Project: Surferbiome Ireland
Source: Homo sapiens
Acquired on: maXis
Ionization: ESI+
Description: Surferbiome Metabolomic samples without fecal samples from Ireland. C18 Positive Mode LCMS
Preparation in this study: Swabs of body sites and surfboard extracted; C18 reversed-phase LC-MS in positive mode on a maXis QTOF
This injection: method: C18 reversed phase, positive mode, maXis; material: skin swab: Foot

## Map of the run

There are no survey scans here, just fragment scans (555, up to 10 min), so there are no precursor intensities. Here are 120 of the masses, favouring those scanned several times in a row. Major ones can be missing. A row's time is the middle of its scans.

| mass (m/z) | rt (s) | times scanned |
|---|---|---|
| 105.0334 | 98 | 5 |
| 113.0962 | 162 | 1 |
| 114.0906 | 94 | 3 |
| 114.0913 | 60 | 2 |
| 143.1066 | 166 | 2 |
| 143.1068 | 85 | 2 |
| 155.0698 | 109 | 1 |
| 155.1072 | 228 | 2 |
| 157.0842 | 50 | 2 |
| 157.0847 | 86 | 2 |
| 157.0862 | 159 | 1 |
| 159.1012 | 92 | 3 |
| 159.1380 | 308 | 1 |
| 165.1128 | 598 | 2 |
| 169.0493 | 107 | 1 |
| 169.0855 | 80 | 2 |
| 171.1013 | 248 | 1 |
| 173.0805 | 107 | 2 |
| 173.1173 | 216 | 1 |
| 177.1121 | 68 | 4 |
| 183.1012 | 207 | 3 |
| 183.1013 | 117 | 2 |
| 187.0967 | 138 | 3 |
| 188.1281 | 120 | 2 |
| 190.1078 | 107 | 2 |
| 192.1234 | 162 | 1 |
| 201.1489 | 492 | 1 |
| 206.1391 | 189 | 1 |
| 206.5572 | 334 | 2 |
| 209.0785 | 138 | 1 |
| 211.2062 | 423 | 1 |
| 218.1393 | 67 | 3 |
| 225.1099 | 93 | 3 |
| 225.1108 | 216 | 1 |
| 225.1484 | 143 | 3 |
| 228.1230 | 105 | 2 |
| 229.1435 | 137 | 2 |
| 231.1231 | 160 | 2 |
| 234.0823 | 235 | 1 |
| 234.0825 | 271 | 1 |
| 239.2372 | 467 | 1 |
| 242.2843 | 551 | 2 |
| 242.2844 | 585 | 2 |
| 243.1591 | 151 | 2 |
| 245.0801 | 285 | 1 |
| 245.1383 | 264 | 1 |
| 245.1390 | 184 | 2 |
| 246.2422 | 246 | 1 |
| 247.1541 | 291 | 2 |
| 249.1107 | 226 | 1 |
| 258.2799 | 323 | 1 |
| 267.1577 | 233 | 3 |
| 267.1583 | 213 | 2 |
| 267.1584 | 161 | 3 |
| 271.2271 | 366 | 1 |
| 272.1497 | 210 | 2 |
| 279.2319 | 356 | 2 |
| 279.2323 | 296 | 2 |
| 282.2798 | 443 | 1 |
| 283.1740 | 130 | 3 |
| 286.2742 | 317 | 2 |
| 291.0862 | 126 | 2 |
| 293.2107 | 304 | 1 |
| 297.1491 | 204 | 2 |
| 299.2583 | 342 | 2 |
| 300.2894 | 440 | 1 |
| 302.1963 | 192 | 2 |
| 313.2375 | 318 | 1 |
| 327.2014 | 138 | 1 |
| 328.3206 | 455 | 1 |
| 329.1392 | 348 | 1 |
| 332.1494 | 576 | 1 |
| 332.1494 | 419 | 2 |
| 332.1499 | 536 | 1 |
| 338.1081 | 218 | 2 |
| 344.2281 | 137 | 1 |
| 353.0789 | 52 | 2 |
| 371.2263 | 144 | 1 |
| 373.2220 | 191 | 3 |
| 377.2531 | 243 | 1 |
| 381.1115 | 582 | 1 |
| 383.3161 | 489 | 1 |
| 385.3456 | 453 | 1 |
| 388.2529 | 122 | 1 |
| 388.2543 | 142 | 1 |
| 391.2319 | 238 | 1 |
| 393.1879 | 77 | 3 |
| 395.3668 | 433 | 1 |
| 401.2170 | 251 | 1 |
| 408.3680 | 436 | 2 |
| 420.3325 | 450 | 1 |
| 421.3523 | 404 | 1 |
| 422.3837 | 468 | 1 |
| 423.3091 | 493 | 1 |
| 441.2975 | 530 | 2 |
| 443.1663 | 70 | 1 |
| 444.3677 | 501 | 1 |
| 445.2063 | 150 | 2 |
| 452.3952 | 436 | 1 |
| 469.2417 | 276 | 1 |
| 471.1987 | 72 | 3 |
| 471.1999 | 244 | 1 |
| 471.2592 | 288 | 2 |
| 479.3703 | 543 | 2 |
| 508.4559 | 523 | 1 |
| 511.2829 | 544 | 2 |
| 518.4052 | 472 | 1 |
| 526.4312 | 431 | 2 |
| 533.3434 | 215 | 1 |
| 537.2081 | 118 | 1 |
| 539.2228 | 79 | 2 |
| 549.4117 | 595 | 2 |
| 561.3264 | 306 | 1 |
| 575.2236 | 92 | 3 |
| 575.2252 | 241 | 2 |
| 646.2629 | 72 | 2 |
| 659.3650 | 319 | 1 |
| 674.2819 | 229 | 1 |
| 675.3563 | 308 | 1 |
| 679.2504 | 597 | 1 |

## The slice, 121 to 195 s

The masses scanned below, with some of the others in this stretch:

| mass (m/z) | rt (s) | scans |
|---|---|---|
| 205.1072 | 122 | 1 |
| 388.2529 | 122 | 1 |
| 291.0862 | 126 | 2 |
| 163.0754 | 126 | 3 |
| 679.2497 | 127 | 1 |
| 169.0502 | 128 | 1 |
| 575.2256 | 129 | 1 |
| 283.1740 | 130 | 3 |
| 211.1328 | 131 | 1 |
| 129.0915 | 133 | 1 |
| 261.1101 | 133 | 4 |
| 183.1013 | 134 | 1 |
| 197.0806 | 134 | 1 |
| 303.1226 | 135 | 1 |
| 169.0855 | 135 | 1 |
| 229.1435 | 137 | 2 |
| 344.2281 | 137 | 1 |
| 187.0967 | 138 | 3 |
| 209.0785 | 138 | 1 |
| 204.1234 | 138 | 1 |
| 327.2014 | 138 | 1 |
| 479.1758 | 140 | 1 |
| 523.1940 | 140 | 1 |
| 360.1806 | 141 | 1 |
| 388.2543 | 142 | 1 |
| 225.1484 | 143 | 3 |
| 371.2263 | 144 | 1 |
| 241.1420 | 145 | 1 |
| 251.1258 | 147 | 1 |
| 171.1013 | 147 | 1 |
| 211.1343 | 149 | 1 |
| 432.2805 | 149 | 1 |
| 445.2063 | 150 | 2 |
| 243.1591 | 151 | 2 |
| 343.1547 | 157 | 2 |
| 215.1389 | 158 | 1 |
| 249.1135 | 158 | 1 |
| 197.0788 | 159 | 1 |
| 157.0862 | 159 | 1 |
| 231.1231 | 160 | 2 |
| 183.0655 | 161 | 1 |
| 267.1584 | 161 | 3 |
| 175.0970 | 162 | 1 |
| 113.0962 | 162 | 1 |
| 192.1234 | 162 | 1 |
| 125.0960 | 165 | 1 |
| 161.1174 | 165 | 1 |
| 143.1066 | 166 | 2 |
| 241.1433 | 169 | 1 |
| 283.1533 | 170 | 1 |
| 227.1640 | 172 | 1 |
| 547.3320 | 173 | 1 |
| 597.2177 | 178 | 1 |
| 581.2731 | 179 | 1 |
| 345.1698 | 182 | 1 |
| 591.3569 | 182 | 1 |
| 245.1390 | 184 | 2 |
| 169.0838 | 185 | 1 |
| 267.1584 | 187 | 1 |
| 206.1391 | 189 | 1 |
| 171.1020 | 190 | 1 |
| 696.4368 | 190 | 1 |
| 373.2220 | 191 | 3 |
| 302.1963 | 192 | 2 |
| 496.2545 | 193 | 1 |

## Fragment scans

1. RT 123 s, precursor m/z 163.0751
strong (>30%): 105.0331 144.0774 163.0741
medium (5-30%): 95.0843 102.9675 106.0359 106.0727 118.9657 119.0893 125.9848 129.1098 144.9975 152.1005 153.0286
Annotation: Ion formula probably C10H11O2+. May be an in-source fragment.

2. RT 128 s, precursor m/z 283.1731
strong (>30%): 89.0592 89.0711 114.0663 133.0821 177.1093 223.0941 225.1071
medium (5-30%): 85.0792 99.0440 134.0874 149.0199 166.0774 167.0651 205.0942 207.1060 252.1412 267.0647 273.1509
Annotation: Small ions: 89.0711 C3H9N2O+, 89.0592 C4H9O2+. Often a marker: 89.0592 (polyethylene glycol unit); isomers are possible.

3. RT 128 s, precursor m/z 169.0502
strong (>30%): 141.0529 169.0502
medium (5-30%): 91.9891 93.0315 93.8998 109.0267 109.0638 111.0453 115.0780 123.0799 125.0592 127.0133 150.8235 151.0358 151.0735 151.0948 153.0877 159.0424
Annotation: The ion is C8H9O4+.

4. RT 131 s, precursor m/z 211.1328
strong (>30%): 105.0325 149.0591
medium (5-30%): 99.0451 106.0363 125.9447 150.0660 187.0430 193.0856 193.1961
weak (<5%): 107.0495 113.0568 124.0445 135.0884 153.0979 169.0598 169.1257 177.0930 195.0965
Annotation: Likely formula C12H18O3 ([M+H]+, ion C12H19O3+). This scan alone may not settle the call. (p = 0.78).
Peak formulas, by exact mass:
- 149.0591: C9H9O2+
- 107.0495: C7H7O+
- 105.0325: C7H5O+
- 99.0451: C5H7O2+
Chance of each structure for C12H18O3 [M+H]+:
- CC(=O)C=CC1C2(C)CC(O)CC1(C)O2 10%
- something else 90%

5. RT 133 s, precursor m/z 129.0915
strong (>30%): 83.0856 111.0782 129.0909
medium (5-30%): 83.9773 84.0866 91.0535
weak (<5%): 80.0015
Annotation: The ion is C7H13O2+. This scan alone may not settle the call.

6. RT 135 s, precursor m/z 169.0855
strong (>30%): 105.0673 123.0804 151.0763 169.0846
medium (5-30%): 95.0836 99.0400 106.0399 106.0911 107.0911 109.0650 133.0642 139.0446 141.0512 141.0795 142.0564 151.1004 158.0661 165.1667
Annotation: Likely formula C9H12O3 ([M+H]+, ion C9H13O3+).

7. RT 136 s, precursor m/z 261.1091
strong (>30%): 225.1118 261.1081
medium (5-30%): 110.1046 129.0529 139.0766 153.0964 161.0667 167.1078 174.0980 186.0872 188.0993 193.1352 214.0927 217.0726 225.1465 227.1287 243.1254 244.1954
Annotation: Ion formula probably C13H18NaO4+. This ion alone may not settle the call. Some main peaks are unassigned, so the spectrum may be mixed.

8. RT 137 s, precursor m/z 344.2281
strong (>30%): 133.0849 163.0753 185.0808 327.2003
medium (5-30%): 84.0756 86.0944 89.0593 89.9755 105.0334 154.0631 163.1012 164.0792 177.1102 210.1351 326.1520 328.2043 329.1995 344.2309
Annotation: Likely heptaethylene glycol, OCCOCCOCCOCCOCCOCCOCCO (C14H30O8, [M+NH4]+). (p = 0.86). Class: Organooxygen compounds.
Peak formulas, by exact mass:
- 344.2309: C14H34NO8+ (precursor)
- 327.2003: C14H31O8+ loss of NH3
- 185.0808: C9H13O4+
- 163.0753: C10H11O2+
- 133.0849: C6H13O3+
- 105.0334: C7H5O+
- 89.0593: C4H9O2+
Chance of each structure for C14H30O8 [M+NH4]+:
- heptaethylene glycol, OCCOCCOCCOCCOCCOCCOCCO 86%
- something else 14%

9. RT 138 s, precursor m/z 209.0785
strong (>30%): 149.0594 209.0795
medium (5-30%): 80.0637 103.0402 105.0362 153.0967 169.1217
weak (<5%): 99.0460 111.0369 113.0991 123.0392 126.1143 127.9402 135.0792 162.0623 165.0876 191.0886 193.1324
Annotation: Ion formula probably C9H14NaO4+.

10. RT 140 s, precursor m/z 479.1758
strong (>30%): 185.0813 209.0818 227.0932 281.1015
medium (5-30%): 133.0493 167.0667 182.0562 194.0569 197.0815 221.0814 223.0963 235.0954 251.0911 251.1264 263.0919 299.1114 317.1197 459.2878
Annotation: [M+H]+ of C20H30O13; probably Kelampayoside A, COc1cc(OC2OC(COC3OCC(O)(CO)C3O)C(O)C(O)C2O)cc(OC)c1OC or a near isomer. (p = 0.84). Class: Organooxygen compounds.
Peak formulas, by exact mass:
- 299.1114: C14H19O7+
- 281.1015: C14H17O6+
- 263.0919: C14H15O5+
- 251.1264: C14H19O4+
- 251.0911: C13H15O5+
- 235.0954: C13H15O4+
- 223.0963: C12H15O4+
- 221.0814: C12H13O4+
- 209.0818: C11H13O4+
- 197.0815: C10H13O4+
- 194.0569: C10H10O4+•
- 185.0813: C9H13O4+
- 182.0562: C9H10O4+•
- 133.0493: C5H9O4+
Chance of each structure for C20H30O13 [M+H]+:
- Kelampayoside A, COc1cc(OC2OC(COC3OCC(O)(CO)C3O)C(O)C(O)C2O)cc(OC)c1OC 23%
- COc1cc(OC2OC(COC3OCC(O)C(O)C3O)C(O)C(O)C2O)cc(OC)c1OC 3%
- something else 74%

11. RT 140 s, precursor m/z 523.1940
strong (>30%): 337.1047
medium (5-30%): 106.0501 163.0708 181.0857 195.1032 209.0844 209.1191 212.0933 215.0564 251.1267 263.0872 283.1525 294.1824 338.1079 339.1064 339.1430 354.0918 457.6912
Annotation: [M+H]+ of C23H28F2N6O4S; best candidate, uncertain: Ticagrelor, CCCSc1nc(NC2CC2c2ccc(F)c(F)c2)c2nnn(C3CC(OCCO)C(O)C3O)c2n1. (p = 0.62).
Peak formulas, by exact mass:
- 106.0501: C3H8NO3+
Chance of each structure for C23H28F2N6O4S [M+H]+:
- Ticagrelor, CCCSc1nc(NC2CC2c2ccc(F)c(F)c2)c2nnn(C3CC(OCCO)C(O)C3O)c2n1 62%
- something else 38%

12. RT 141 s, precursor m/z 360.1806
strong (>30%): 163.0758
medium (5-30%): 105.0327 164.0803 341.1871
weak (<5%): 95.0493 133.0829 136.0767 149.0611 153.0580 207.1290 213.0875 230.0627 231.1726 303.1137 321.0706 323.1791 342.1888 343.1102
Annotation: Ion formula probably C20H26NO5+. (p = 0.81).
Peak formulas, by exact mass:
- 163.0758: C10H11O2+
- 105.0327: C7H5O+

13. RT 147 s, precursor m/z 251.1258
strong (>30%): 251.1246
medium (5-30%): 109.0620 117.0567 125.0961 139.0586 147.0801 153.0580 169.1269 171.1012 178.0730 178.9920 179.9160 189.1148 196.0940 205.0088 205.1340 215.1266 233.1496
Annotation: Ion formula probably C12H20NaO4+. This ion alone may not settle the call.

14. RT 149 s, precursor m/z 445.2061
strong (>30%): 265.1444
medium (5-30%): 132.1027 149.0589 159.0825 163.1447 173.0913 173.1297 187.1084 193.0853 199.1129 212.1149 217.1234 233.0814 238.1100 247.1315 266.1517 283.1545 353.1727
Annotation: Likely formula C21H32O10 ([M+H]+, ion C21H33O10+). (p = 0.80).
Peak formulas, by exact mass:
- 283.1545: C15H23O5+
- 266.1517: C15H22O4+•
- 265.1444: C15H21O4+
- 247.1315: C15H19O3+
- 233.0814: C13H13O4+
- 217.1234: C14H17O2+
- 199.1129: C14H15O+
- 193.0853: C11H13O3+
- 149.0589: C9H9O2+
Chance of each structure for C21H32O10 [M+H]+:
- dihydrophaseic acid 4-O-glucoside, CC(C=CC1(O)C2(C)COC1(C)CC(OC1OC(CO)C(O)C(O)C1O)C2)=CC(=O)O 43%
- something else 57%

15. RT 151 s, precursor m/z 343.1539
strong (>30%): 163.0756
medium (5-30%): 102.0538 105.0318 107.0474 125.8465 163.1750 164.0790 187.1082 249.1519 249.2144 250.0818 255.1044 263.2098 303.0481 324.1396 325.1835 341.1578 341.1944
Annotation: [M+H]+ of C20H22O5; probably Di(propylene glycol) dibenzoate, CC(COCC(C)OC(=O)c1ccccc1)OC(=O)c1ccccc1 or a near isomer. (p = 0.74).
Peak formulas, by exact mass:
- 163.0756: C10H11O2+
Chance of each structure for C20H22O5 [M+H]+:
- Di(propylene glycol) dibenzoate, CC(COCC(C)OC(=O)c1ccccc1)OC(=O)c1ccccc1 43%
- 2-(2-benzoyloxypropoxy)propyl benzoate, CC(COC(=O)c1ccccc1)OCC(C)OC(=O)c1ccccc1 6%
- something else 51%

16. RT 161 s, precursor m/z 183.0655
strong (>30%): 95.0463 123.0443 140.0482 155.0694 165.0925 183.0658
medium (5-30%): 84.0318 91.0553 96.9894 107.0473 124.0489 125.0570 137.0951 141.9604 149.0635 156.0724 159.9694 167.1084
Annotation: Likely formula C9H10O4 ([M+H]+, ion C9H11O4+). Some main peaks are unassigned, so the spectrum may be mixed.

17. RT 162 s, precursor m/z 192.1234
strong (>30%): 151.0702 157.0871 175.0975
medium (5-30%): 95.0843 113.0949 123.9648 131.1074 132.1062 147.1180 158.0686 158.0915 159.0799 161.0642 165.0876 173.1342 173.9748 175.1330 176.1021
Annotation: The ion is C8H18NO4+. Some main peaks are unassigned, so the spectrum may be mixed.

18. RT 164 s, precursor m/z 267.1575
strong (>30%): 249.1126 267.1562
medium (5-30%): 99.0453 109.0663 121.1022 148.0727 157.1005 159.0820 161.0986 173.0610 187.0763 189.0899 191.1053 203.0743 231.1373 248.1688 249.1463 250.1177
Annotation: Ion formula probably C13H24NaO4+. This ion alone may not settle the call.

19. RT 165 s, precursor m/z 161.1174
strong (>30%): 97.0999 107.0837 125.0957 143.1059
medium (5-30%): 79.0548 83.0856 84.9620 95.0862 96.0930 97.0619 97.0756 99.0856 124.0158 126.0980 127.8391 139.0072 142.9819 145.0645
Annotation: Likely formula C8H16O3 ([M+H]+, ion C8H17O3+). This scan alone may not settle the call. (p = 0.93).
Peak formulas, by exact mass:
- 143.1059: C8H15O2+ loss of H2O
- 125.0957: C8H13O+ loss of 2 H2O
- 95.0862: C7H11+
- 83.0856: C6H11+ loss of C2H6O3
- 79.0548: C6H7+
Chance of each structure for C8H16O3 [M+H]+:
- 3-Hydroxyoctanoic acid, CCCCCC(O)CC(=O)O 35%
- 7-Hydroxyoctanoic acid, CC(O)CCCCCC(=O)O 16%
- 8-Hydroxyoctanoic acid, O=C(O)CCCCCCCO 14%
- 4-hydroxy-octanoic acid, CCCCC(O)CCC(=O)O 3%
- something else 32%

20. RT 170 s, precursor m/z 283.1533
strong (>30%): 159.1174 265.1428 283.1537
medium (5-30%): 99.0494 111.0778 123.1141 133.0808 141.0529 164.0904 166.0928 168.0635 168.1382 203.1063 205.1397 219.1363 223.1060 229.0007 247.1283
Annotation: Precursor loses H2O to 265.1428, CH2O2 + H2O to 219.1363. Small ions: 159.1174 C12H15+.

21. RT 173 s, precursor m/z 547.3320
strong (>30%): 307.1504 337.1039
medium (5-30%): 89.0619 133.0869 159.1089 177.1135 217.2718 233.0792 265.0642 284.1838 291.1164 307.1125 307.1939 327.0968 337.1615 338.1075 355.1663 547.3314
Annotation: Small ions: 133.0869 C6H13O3+. Often a marker: 133.0869 (polyethylene glycol unit); isomers are possible.

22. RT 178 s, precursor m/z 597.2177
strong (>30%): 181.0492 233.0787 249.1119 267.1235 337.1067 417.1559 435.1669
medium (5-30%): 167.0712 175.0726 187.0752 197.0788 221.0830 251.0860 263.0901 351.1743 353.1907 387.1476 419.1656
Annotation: Ion formula probably C28H37O14+. (p = 0.59).
Peak formulas, by exact mass:
- 435.1669: C22H27O9+
- 417.1559: C22H25O8+
- 387.1476: C14H27O12+
- 353.1907: C26H25O+
- 351.1743: C26H23O+
- 267.1235: C14H19O5+
- 263.0901: C14H15O5+
- 251.0860: C20H11+
- 249.1119: C14H17O4+
- 187.0752: C12H11O2+
- 181.0492: C9H9O4+
- 167.0712: C9H11O3+

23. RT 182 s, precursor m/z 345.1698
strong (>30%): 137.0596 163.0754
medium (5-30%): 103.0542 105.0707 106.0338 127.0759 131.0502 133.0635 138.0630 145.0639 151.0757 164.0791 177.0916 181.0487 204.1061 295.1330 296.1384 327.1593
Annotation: The ion is C20H25O5+. (p = 1.00). Class: Dibenzylbutane lignans.
Peak formulas, by exact mass:
- 327.1593: C20H23O4+ loss of H2O
- 295.1330: C19H19O3+
- 181.0487: C9H9O4+
- 177.0916: C11H13O2+
- 163.0754: C10H11O2+
- 151.0757: C9H11O2+
- 145.0639: C10H9O+
- 137.0596: C8H9O2+
- 127.0759: C7H11O2+
- 105.0707: C8H9+
- 103.0542: C8H7+

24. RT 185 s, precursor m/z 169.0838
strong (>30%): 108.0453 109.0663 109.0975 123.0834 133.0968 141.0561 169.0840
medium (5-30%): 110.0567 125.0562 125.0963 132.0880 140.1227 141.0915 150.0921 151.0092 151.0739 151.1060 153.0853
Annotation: Precursor loses H2O to 151.0739. Small ions: 108.0453 C6H6NO+.

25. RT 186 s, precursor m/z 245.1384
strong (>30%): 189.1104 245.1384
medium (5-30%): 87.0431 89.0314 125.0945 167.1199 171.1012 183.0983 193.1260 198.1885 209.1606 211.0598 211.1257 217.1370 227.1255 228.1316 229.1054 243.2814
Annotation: Ion formula probably C12H21O5+. This scan alone may not settle the call. Some main peaks are unassigned, so the spectrum may be mixed.

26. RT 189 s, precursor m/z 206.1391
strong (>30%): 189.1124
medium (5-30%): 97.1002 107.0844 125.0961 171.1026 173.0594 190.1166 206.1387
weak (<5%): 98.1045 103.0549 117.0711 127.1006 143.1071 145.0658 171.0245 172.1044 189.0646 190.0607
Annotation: Likely Azelaic acid, O=C(O)CCCCCCCC(=O)O (C9H16O4, [M+NH4]+). (p = 0.85). Class: Fatty Acyls.
Peak formulas, by exact mass:
- 206.1387: C9H20NO4+ (precursor)
- 189.1124: C9H17O4+ loss of NH3
- 171.1026: C9H15O3+ loss of H2O + NH3
- 125.0961: C8H13O+
- 97.1002: C7H13+
Chance of each structure for C9H16O4 [M+NH4]+:
- Azelaic acid, O=C(O)CCCCCCCC(=O)O 85%
- something else 15%

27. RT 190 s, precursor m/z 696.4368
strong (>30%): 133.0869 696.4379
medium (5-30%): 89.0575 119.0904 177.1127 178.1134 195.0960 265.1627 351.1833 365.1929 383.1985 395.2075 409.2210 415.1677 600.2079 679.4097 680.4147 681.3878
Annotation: Ion formula probably C30H66NO16+. The call may need more than this one scan.

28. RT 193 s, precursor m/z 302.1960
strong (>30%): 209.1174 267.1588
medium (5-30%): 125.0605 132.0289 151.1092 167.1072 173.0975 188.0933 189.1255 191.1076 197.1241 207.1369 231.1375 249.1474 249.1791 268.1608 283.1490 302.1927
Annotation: Likely formula C15H24O5 ([M+NH4]+, ion C15H28NO5+). (p = 1.00).
Peak formulas, by exact mass:
- 302.1927: C15H28NO5+ (precursor)
- 267.1588: C15H23O4+ loss of H2O + NH3
- 249.1474: C15H21O3+ loss of 2 H2O + NH3
- 231.1375: C15H19O2+
- 209.1174: C12H17O3+
- 207.1369: C13H19O2+
- 191.1076: C12H15O2+
- 167.1072: C10H15O2+
- 125.0605: C7H9O2+
Chance of each structure for C15H24O5 [M+NH4]+:
- Dihydroartemisinin, CC1CCC2C(C)C(O)OC3OC4(C)CCC1C32OO4 16%
- CC1CCC2C(C)(O)COC3OC4(C)CCC1C32OO4 7%
- CC1C2CCCC3CCC4(C)OOC32C(O4)OC1(C)O 5%
- something else 72%

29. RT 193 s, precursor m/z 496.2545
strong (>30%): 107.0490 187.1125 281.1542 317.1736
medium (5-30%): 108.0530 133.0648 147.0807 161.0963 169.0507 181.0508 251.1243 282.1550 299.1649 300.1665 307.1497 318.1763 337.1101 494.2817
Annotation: Likely formula C25H34O9 ([M+NH4]+, ion C25H38NO9+). (p = 0.94).
Peak formulas, by exact mass:
- 317.1736: C19H25O4+
- 299.1649: C19H23O3+
- 187.1125: C13H15O+
- 161.0963: C11H13O+
- 147.0807: C10H11O+
- 133.0648: C9H9O+
- 107.0490: C7H7O+
Chance of each structure for C25H34O9 [M+NH4]+:
- OCC1OC(OC(CCc2ccc(O)cc2)CC(O)CCc2ccc(O)cc2)C(O)C(O)C1O 38%
- OCC1OC(OC(CCc2ccc(O)cc2)C(O)CCCc2ccc(O)cc2)C(O)C(O)C1O 21%
- something else 41%

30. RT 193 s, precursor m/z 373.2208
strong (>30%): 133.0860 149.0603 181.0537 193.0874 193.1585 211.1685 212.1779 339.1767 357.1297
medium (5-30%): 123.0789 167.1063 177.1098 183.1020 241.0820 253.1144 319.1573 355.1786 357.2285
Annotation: Ion formula probably C19H33O7+. This scan alone may not settle the call. Some main peaks are unassigned, so the spectrum may be mixed.

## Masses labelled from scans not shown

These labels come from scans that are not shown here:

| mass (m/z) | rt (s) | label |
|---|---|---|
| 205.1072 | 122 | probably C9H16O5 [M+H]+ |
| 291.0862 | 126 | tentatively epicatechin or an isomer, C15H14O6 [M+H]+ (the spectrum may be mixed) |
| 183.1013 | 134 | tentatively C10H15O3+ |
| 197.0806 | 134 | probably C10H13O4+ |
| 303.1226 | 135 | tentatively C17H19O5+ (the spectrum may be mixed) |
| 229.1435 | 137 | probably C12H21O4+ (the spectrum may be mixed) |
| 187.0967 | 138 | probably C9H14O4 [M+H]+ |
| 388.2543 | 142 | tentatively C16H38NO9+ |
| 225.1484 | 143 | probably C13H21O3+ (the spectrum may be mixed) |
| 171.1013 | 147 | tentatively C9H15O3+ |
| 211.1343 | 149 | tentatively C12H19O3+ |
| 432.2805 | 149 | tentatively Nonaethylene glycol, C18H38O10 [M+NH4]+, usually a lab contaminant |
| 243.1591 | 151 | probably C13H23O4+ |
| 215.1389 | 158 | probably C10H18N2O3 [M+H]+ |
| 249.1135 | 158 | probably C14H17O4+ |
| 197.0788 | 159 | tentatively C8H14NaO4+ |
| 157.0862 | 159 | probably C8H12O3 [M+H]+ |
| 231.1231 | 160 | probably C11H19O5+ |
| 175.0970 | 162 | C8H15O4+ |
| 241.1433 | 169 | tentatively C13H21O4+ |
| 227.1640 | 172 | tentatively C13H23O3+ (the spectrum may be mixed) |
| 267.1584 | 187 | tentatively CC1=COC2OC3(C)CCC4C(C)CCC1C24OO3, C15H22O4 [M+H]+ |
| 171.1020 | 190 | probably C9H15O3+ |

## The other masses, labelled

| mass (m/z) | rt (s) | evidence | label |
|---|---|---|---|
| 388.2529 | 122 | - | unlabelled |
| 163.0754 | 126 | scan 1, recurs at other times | tentatively C10H11O2+ (perhaps background, or a peak's tail) |
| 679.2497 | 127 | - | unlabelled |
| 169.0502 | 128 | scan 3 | probably C8H9O4+ |
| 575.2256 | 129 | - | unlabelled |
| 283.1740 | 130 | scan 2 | unlabelled |
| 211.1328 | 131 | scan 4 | probably C12H18O3 [M+H]+ |
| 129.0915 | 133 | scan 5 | probably C7H13O2+ |
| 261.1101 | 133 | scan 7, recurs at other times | tentatively C13H18NaO4+ (the spectrum may be mixed) (perhaps background, or a peak's tail) |
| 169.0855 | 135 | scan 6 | probably C9H12O3 [M+H]+ |
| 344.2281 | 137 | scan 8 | likely heptaethylene glycol, C14H30O8 [M+NH4]+, usually a lab contaminant |
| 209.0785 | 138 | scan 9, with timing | probably [M+Na]+ of the molecule that gives 187.0967 (C9H14O4) |
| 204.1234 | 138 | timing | probably [M+NH4]+ of the molecule that gives 187.0967 (C9H14O4) |
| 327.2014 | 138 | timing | probably [M+H]+ of the molecule that gives 344.2281 (likely heptaethylene glycol), usually a lab contaminant |
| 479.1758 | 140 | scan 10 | likely Kelampayoside A or an isomer, C20H30O13 [M+H]+ |
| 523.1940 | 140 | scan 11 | tentatively Ticagrelor, C23H28F2N6O4S [M+H]+ |
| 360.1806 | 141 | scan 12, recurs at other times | tentatively C20H26NO5+ (perhaps background, or a peak's tail) |
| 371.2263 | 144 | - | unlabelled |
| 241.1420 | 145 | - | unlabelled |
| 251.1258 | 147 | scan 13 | tentatively C12H20NaO4+ |
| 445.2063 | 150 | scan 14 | probably C21H32O10 [M+H]+ |
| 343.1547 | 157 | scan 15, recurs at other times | likely Di(propylene glycol) dibenzoate or an isomer, C20H22O5 [M+H]+, usually a lab contaminant (perhaps background, or a peak's tail) |
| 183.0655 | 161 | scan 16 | probably C9H10O4 [M+H]+ (the spectrum may be mixed) |
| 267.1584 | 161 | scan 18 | tentatively C13H24NaO4+ |
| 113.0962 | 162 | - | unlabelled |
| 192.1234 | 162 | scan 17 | probably C8H18NO4+ (the spectrum may be mixed) |
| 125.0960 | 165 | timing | probably [M+H-2H2O]+ of the molecule that gives 161.1174 (C8H16O3) |
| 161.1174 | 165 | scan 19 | probably C8H16O3 [M+H]+ |
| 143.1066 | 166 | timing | probably [M+H-H2O]+ of the molecule that gives 161.1174 (C8H16O3) |
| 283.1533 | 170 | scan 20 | unlabelled |
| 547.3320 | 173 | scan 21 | unlabelled |
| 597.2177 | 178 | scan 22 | tentatively C28H37O14+ |
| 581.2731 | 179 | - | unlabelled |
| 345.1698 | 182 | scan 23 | C20H25O5+ |
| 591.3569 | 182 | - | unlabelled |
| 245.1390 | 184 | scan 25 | tentatively C12H21O5+ (the spectrum may be mixed) |
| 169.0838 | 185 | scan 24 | unlabelled |
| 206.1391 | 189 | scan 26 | likely Azelaic acid, C9H16O4 [M+NH4]+ |
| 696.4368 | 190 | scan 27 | tentatively C30H66NO16+ |
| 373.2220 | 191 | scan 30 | tentatively C19H33O7+ (the spectrum may be mixed) |
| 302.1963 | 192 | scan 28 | probably C15H24O5 [M+NH4]+ |
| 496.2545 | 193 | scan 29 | probably C25H34O9 [M+NH4]+ |

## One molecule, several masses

- At 137 s, 2 masses probably come from one molecule, likely heptaethylene glycol (C14H30O8), usually a lab contaminant: 344.2281 [M+NH4]+ and 327.2014 [M+H]+.
- At 138 s, 3 masses probably come from one molecule, C9H14O4: 187.0967 [M+H]+, 209.0785 [M+Na]+ and 204.1234 [M+NH4]+.
- At 165 s, 3 masses probably come from one molecule, C8H16O3: 161.1174 [M+H]+, 143.1066 [M+H-H2O]+ and 125.0960 [M+H-2H2O]+.